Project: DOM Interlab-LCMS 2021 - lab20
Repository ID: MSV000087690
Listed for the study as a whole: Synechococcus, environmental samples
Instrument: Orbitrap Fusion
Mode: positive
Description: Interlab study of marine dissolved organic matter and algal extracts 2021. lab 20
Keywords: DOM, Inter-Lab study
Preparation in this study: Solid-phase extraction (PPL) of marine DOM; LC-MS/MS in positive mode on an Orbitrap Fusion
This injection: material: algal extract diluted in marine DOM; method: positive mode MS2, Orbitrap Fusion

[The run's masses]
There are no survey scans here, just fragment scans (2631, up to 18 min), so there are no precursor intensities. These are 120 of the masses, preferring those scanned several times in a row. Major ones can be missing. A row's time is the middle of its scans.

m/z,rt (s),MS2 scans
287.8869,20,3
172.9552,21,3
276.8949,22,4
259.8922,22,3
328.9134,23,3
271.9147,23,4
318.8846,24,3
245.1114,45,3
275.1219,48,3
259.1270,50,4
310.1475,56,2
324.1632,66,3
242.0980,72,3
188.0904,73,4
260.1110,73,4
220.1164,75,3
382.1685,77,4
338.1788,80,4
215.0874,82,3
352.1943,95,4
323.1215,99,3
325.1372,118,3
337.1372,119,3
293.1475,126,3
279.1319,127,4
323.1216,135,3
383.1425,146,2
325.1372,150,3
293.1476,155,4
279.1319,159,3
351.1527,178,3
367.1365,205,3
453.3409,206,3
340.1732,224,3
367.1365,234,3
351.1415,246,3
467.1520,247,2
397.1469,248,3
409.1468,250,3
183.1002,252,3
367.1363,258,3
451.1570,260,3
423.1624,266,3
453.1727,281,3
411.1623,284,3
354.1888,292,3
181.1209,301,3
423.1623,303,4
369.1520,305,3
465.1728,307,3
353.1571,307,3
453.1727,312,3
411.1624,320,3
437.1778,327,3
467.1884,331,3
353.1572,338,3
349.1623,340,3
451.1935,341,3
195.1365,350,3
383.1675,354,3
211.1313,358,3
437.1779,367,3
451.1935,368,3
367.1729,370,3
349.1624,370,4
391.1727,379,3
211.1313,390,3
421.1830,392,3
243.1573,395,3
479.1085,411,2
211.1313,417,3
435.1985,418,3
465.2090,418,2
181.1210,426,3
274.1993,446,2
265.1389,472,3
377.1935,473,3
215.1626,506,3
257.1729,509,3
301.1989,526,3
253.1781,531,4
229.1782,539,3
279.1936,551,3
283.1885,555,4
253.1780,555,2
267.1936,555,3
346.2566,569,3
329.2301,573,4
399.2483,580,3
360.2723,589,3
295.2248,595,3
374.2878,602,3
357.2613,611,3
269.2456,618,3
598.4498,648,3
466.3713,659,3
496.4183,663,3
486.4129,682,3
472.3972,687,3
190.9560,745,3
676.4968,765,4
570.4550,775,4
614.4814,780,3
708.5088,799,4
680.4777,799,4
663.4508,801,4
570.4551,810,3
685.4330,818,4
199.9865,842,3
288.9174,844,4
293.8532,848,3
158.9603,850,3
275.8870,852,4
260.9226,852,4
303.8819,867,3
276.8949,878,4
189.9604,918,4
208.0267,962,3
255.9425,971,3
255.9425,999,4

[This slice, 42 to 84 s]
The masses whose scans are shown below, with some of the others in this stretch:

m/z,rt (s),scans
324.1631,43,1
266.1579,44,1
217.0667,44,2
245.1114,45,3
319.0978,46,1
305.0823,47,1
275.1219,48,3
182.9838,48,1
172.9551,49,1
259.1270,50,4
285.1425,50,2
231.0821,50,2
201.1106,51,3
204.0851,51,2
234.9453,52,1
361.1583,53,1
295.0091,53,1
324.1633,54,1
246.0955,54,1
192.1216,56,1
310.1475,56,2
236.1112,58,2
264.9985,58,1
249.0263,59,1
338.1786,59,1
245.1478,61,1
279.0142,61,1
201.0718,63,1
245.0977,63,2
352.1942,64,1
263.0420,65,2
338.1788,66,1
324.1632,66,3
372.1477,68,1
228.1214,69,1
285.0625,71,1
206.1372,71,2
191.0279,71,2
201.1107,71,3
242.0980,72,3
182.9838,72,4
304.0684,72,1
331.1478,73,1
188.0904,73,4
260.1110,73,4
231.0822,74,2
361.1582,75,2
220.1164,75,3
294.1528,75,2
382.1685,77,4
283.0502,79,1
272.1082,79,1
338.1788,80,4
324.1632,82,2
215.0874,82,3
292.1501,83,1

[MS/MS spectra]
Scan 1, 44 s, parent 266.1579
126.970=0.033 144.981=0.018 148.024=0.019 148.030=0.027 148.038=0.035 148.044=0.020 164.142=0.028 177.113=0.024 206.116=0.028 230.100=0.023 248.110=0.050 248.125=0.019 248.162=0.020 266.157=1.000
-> Best ion formula, uncertain: C11H24NO6+. This spectrum alone may not be enough to confirm it.

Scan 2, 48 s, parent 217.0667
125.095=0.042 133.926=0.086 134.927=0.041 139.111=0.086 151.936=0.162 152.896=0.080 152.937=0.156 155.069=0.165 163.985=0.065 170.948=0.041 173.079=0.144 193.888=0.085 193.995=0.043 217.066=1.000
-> Best ion formula, uncertain: C7H14NaO6+. This spectrum alone may not be enough to confirm it.

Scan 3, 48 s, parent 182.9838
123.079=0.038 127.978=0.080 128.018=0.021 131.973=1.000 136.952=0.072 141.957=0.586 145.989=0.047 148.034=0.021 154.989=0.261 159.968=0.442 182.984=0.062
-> Reads as inorganic or metal-containing ion. Estimated probability 0.80.

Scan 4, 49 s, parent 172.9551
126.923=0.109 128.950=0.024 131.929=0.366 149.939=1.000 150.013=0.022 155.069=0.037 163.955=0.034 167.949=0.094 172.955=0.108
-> Reads as inorganic or metal-containing ion. Estimated probability 0.80.

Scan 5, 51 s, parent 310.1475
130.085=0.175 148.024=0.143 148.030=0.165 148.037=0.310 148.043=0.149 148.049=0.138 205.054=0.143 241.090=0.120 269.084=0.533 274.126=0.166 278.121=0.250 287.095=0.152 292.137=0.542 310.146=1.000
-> C12H24NO8+; most likely C12H23NO8 as [M+H]+. No structure assigned.

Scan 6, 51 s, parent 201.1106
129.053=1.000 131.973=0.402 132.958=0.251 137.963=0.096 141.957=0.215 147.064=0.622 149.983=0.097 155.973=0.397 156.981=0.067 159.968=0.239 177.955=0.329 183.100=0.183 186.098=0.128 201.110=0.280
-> C10H17O4+; most likely C10H16O4 as [M+H]+. No structure assigned.

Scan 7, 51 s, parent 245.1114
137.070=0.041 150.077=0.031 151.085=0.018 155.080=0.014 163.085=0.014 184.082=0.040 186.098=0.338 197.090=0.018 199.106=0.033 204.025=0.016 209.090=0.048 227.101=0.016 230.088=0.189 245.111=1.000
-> Likely Palythine, COC1=C(NCC(=O)O)CC(O)(CO)CC1=N (C10H16N2O5, [M+H]+). Estimated probability 0.79.
Chance of each structure for C10H16N2O5 [M+H]+: Palythine, COC1=C(NCC(=O)O)CC(O)(CO)CC1=N: 79%; not listed: 21%
Peaks: 137.070 C7H9N2O+ loss of C3H8O4; 151.085 C8H11N2O+ loss of C2H6O4; 155.080 C7H11N2O2+ loss of C3H6O3; 163.085 C9H11N2O+; 184.082 C8H12N2O3+•; 197.090 C9H13N2O3+ loss of CH4O2; 199.106 C9H15N2O3+ loss of CH2O2; 209.090 C10H13N2O3+ loss of 2 H2O; 227.101 C10H15N2O4+ loss of H2O; 230.088 C9H14N2O5+•; 245.111 precursor

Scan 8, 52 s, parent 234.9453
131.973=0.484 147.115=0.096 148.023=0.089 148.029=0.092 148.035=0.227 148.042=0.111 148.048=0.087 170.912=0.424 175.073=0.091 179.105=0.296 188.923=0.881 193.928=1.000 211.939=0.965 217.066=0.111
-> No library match. No formula scored well.

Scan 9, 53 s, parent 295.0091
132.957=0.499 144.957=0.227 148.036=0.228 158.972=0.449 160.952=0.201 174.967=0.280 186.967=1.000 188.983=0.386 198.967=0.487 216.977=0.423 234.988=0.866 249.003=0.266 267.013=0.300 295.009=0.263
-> Reads as inorganic or metal-containing ion. Estimated probability 0.80.

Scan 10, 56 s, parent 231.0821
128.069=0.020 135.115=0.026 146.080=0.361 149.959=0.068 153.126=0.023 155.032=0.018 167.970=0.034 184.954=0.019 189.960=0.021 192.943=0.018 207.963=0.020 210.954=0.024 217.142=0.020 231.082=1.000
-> Best ion formula, uncertain: C8H16NaO6+. This spectrum alone may not be enough to confirm it.

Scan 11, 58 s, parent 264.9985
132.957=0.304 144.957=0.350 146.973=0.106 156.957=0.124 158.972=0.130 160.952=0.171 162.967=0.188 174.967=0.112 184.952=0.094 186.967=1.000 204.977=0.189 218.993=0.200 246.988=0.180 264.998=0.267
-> Reads as inorganic or metal-containing ion. Estimated probability 0.80.

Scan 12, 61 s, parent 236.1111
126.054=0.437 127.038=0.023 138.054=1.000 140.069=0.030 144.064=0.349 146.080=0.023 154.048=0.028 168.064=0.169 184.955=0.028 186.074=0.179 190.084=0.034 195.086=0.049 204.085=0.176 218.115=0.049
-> Likely Methyl 2-acetamido-2-deoxy-glucopyranoside, COC1OC(CO)C(O)C(O)C1NC(C)=O or a close isomer (C9H17NO6, [M+H]+). Estimated probability 0.74. Likely class: Organooxygen compounds.
Peaks: 126.054 C6H8NO2+; 138.054 C7H8NO2+; 144.064 C6H10NO3+ loss of C3H8O3; 168.064 C8H10NO3+; 186.074 C8H12NO4+; 204.085 C8H14NO5+ loss of CH4O

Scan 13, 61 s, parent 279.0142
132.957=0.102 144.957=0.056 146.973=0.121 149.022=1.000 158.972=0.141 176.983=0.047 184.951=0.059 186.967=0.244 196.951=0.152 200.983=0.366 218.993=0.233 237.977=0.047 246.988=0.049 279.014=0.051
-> Reads as calcium adduct ion (CaC6H12N4O4Cl+). Estimated probability 0.68.

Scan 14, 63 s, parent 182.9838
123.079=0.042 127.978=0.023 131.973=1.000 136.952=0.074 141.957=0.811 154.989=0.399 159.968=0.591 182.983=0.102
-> Reads as inorganic or metal-containing ion. Estimated probability 0.80.

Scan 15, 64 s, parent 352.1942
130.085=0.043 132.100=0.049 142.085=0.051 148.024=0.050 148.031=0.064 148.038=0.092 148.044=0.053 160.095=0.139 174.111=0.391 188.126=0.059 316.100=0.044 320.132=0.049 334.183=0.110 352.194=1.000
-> C15H30NO8+; most likely C15H29NO8 as [M+H]+. No structure assigned. Estimated probability 0.81.
Peaks: 130.085 C6H12NO2+; 132.100 C6H14NO2+; 142.085 C7H12NO2+; 148.038 C8H6NO2+; 160.095 C7H14NO3+ loss of C8H16O5; 174.111 C8H16NO3+ loss of C7H14O5; 188.126 C9H18NO3+ loss of C6H12O5; 334.183 C15H28NO7+ loss of H2O; 352.194 precursor

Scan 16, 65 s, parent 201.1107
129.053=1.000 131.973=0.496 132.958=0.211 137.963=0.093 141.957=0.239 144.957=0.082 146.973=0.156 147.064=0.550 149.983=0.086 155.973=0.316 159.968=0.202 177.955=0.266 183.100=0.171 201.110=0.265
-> C10H17O4+; most likely C10H16O4 as [M+H]+. No structure assigned.

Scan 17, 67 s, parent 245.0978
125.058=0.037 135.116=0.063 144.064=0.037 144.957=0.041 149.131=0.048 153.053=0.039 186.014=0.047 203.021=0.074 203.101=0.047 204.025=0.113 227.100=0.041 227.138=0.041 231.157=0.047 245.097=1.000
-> Best ion formula, uncertain: C9H18NaO6+. This spectrum alone may not be enough to confirm it.

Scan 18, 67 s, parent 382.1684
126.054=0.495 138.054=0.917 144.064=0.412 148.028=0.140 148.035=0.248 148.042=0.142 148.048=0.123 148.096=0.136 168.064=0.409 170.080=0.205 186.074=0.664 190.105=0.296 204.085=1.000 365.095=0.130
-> [M+H]+ of C15H27NO10; a weak lead is alpha-Fucp-(1->3)-GlcpNAcOMe, COC1OC(CO)C(O)C(OC2OC(C)C(O)C(O)C2O)C1NC(C)=O or something close to it. Estimated probability 0.50. Likely class: Organooxygen compounds.
Chance of each structure for C15H27NO10 [M+H]+: alpha-Fucp-(1->3)-GlcpNAcOMe, COC1OC(CO)C(O)C(OC2OC(C)C(O)C(O)C2O)C1NC(C)=O: 13%; COC1OC(CO)C(OC2OC(C)C(O)C(O)C2O)C(O)C1NC(C)=O: 4%; COC1OC(COC2OC(C)C(O)C(O)C2O)C(O)C(O)C1NC(C)=O: 3%; not listed: 80%
Peaks: 126.054 C6H8NO2+; 138.054 C7H8NO2+; 144.064 C6H10NO3+; 148.096 C6H14NO3+; 168.064 C8H10NO3+; 170.080 C8H12NO3+; 186.074 C8H12NO4+ loss of C7H16O6; 190.105 C8H16NO4+ loss of C7H12O6; 204.085 C8H14NO5+ loss of C7H14O5

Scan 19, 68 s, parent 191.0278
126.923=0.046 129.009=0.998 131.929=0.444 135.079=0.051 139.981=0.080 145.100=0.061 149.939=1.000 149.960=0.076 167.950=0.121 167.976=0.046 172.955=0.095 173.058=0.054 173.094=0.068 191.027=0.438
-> Reads as calcium adduct ion (CaC5H13NO2S+). Estimated probability 0.51.

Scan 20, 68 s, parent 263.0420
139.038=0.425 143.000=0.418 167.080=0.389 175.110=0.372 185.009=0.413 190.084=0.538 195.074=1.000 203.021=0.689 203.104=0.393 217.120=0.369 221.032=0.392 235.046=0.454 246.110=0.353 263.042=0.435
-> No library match. No formula scored well. Mass differences fit CO to 235.046, C2H2O to 221.032, C2H4O2 to 203.021. Fragments with one fitting formula: 167.080 C8H11N2O2+, 139.038 C7H7O3+.

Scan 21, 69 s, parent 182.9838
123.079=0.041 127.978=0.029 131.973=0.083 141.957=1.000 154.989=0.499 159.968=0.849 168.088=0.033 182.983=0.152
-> Reads as inorganic or metal-containing ion. Estimated probability 0.80.

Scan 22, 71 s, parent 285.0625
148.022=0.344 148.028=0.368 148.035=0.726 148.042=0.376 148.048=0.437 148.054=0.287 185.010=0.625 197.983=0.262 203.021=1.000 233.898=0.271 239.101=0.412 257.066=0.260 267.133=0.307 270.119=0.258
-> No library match. No formula scored well. Mass differences fit CO to 257.066.

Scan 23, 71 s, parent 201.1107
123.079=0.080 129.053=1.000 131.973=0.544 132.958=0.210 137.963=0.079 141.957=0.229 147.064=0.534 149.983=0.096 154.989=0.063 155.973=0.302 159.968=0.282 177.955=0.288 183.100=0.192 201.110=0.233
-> C10H17O4+; most likely C10H16O4 as [M+H]+. No structure assigned.

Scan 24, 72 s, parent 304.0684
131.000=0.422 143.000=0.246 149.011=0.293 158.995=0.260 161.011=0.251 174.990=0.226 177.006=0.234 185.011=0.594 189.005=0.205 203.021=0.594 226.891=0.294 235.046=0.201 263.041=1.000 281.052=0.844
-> Reads as metal adduct ion. Estimated probability 0.51.

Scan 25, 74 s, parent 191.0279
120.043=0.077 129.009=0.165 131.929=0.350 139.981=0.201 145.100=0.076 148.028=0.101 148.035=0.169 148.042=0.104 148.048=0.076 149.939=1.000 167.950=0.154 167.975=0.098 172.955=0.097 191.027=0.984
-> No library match. No formula scored well.

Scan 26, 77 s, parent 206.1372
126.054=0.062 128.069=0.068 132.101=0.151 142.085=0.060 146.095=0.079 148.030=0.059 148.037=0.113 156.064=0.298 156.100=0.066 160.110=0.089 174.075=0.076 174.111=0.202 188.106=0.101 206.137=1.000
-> C9H20NO4+; most likely C9H19NO4 as [M+H]+. No structure assigned.

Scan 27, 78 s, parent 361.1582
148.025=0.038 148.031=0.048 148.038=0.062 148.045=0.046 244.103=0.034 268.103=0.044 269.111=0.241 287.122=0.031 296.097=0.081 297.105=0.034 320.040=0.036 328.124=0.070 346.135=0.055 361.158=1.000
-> C15H25N2O8+; most likely C15H24N2O8 as [M+H]+. No structure assigned. A better scan would help confirm this. Estimated probability 0.89.
Peaks: 148.025 C7H4N2O2+•; 148.038 C8H6NO2+; 244.103 C10H16N2O5+•; 268.103 C12H16N2O5+•; 269.111 C12H17N2O5+ loss of C3H8O3; 287.122 C12H19N2O6+ loss of C3H6O2; 296.097 C13H16N2O6+•; 297.105 C13H17N2O6+; 328.124 C14H20N2O7+•; 346.135 C14H22N2O8+•; 361.158 precursor

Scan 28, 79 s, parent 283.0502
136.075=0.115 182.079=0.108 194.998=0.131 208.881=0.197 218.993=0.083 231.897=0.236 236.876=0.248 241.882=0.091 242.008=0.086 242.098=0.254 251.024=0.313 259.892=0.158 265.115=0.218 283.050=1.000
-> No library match. No formula scored well. Mass differences fit CH4O to 251.024. Fragments with one fitting formula: 136.075 C8H10NO+.

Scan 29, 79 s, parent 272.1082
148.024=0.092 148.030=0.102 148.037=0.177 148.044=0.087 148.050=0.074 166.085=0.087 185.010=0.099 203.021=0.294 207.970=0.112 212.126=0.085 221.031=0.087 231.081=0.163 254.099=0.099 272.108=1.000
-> Best ion formula, uncertain: C10H19NNaO6+. Another ion of the same compound would help confirm this.

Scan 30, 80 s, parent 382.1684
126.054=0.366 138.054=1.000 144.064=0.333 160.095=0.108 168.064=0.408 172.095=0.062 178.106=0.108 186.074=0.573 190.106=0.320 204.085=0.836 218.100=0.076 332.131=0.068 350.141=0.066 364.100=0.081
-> [M+H]+ of C15H27NO10; a weak lead is alpha-Fucp-(1->3)-GlcpNAcOMe, COC1OC(CO)C(O)C(OC2OC(C)C(O)C(O)C2O)C1NC(C)=O or something close to it. Estimated probability 0.51. Likely class: Organooxygen compounds.
Chance of each structure for C15H27NO10 [M+H]+: alpha-Fucp-(1->3)-GlcpNAcOMe, COC1OC(CO)C(O)C(OC2OC(C)C(O)C(O)C2O)C1NC(C)=O: 14%; COC1OC(CO)C(OC2OC(C)C(O)C(O)C2O)C(O)C1NC(C)=O: 4%; COC1OC(COC2OC(C)C(O)C(O)C2O)C(O)C(O)C1NC(C)=O: 3%; not listed: 79%
Peaks: 126.054 C6H8NO2+; 138.054 C7H8NO2+; 144.064 C6H10NO3+; 160.095 C7H14NO3+; 168.064 C8H10NO3+; 172.095 C8H14NO3+; 178.106 C7H16NO4+; 186.074 C8H12NO4+ loss of C7H16O6; 190.106 C8H16NO4+ loss of C7H12O6; 204.085 C8H14NO5+ loss of C7H14O5; 218.100 C9H16NO5+ loss of C6H12O5; 332.131 C14H22NO8+; 350.141 C14H24NO9+ loss of CH4O

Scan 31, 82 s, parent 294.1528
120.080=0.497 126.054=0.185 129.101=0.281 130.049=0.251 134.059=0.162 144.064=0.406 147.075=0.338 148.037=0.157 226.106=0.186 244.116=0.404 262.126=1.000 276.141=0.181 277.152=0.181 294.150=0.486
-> C12H24NO7+; most likely C12H23NO7 as [M+H]+. No structure assigned. Estimated probability 0.86.
Peaks: 120.080 C8H10N+; 126.054 C6H8NO2+; 130.049 C5H8NO3+ loss of C7H16O4; 134.059 C8H8NO+; 144.064 C6H10NO3+ loss of C6H14O4; 226.106 C11H16NO4+; 244.116 C11H18NO5+; 262.126 C11H20NO6+ loss of CH4O; 276.141 C12H22NO6+ loss of H2O; 294.150 precursor

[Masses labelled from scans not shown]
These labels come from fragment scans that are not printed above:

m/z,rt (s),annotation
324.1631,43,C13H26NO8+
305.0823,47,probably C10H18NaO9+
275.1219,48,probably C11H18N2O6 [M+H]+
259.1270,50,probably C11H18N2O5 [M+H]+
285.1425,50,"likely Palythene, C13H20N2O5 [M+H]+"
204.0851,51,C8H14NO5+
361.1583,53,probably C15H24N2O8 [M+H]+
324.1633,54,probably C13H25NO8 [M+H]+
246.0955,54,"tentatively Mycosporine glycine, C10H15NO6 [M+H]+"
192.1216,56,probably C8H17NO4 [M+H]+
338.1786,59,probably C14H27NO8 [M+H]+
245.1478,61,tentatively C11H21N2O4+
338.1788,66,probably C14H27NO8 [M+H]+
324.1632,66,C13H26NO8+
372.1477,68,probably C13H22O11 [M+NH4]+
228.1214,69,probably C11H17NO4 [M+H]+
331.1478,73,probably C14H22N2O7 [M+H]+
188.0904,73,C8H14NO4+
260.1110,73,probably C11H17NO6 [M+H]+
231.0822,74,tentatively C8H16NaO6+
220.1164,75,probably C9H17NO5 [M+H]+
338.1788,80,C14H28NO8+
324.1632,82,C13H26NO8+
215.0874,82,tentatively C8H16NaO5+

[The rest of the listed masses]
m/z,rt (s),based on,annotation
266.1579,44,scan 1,tentatively C11H24NO6+
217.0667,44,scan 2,tentatively C7H14NaO6+
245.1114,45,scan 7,"likely Palythine, C10H16N2O5 [M+H]+"
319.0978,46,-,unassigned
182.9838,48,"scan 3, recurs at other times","probably an inorganic or metal-containing ion (perhaps background, or a peak's tail)"
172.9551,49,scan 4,probably an inorganic or metal-containing ion
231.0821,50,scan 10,tentatively C8H16NaO6+
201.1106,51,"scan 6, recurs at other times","probably C10H16O4 [M+H]+ (perhaps background, or a peak's tail)"
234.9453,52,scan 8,unassigned
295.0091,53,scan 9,probably an inorganic or metal-containing ion
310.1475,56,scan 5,probably C12H23NO8 [M+H]+
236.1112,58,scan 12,"likely Methyl 2-acetamido-2-deoxy-glucopyranoside or an isomer, C9H17NO6 [M+H]+"
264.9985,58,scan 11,probably an inorganic or metal-containing ion
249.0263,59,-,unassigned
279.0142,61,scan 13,probably a calcium adduct ion
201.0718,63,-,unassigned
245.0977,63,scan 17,tentatively C9H18NaO6+
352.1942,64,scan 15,probably C15H29NO8 [M+H]+
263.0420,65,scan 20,unassigned
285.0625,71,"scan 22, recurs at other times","unassigned (perhaps background, or a peak's tail)"
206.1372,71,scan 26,probably C9H19NO4 [M+H]+
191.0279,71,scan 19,probably a calcium adduct ion
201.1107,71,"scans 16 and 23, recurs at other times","probably C10H16O4 [M+H]+ (perhaps background, or a peak's tail)"
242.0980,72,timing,probably [M+Na]+ of the molecule that gives 220.1164 (C9H17NO5)
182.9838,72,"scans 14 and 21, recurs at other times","probably an inorganic or metal-containing ion (perhaps background, or a peak's tail)"
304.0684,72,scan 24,probably a metal adduct ion
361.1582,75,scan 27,probably C15H24N2O8 [M+H]+
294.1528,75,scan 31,probably C12H23NO7 [M+H]+
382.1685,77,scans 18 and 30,"tentatively alpha-Fucp-(1->3)-GlcpNAcOMe or an isomer, C15H27NO10 [M+H]+"
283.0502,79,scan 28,unassigned
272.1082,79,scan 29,tentatively C10H19NNaO6+
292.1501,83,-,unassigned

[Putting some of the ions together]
- At 75 s, 2 masses probably come from one molecule, C9H17NO5: 220.1164 [M+H]+ and 242.0980 [M+Na]+.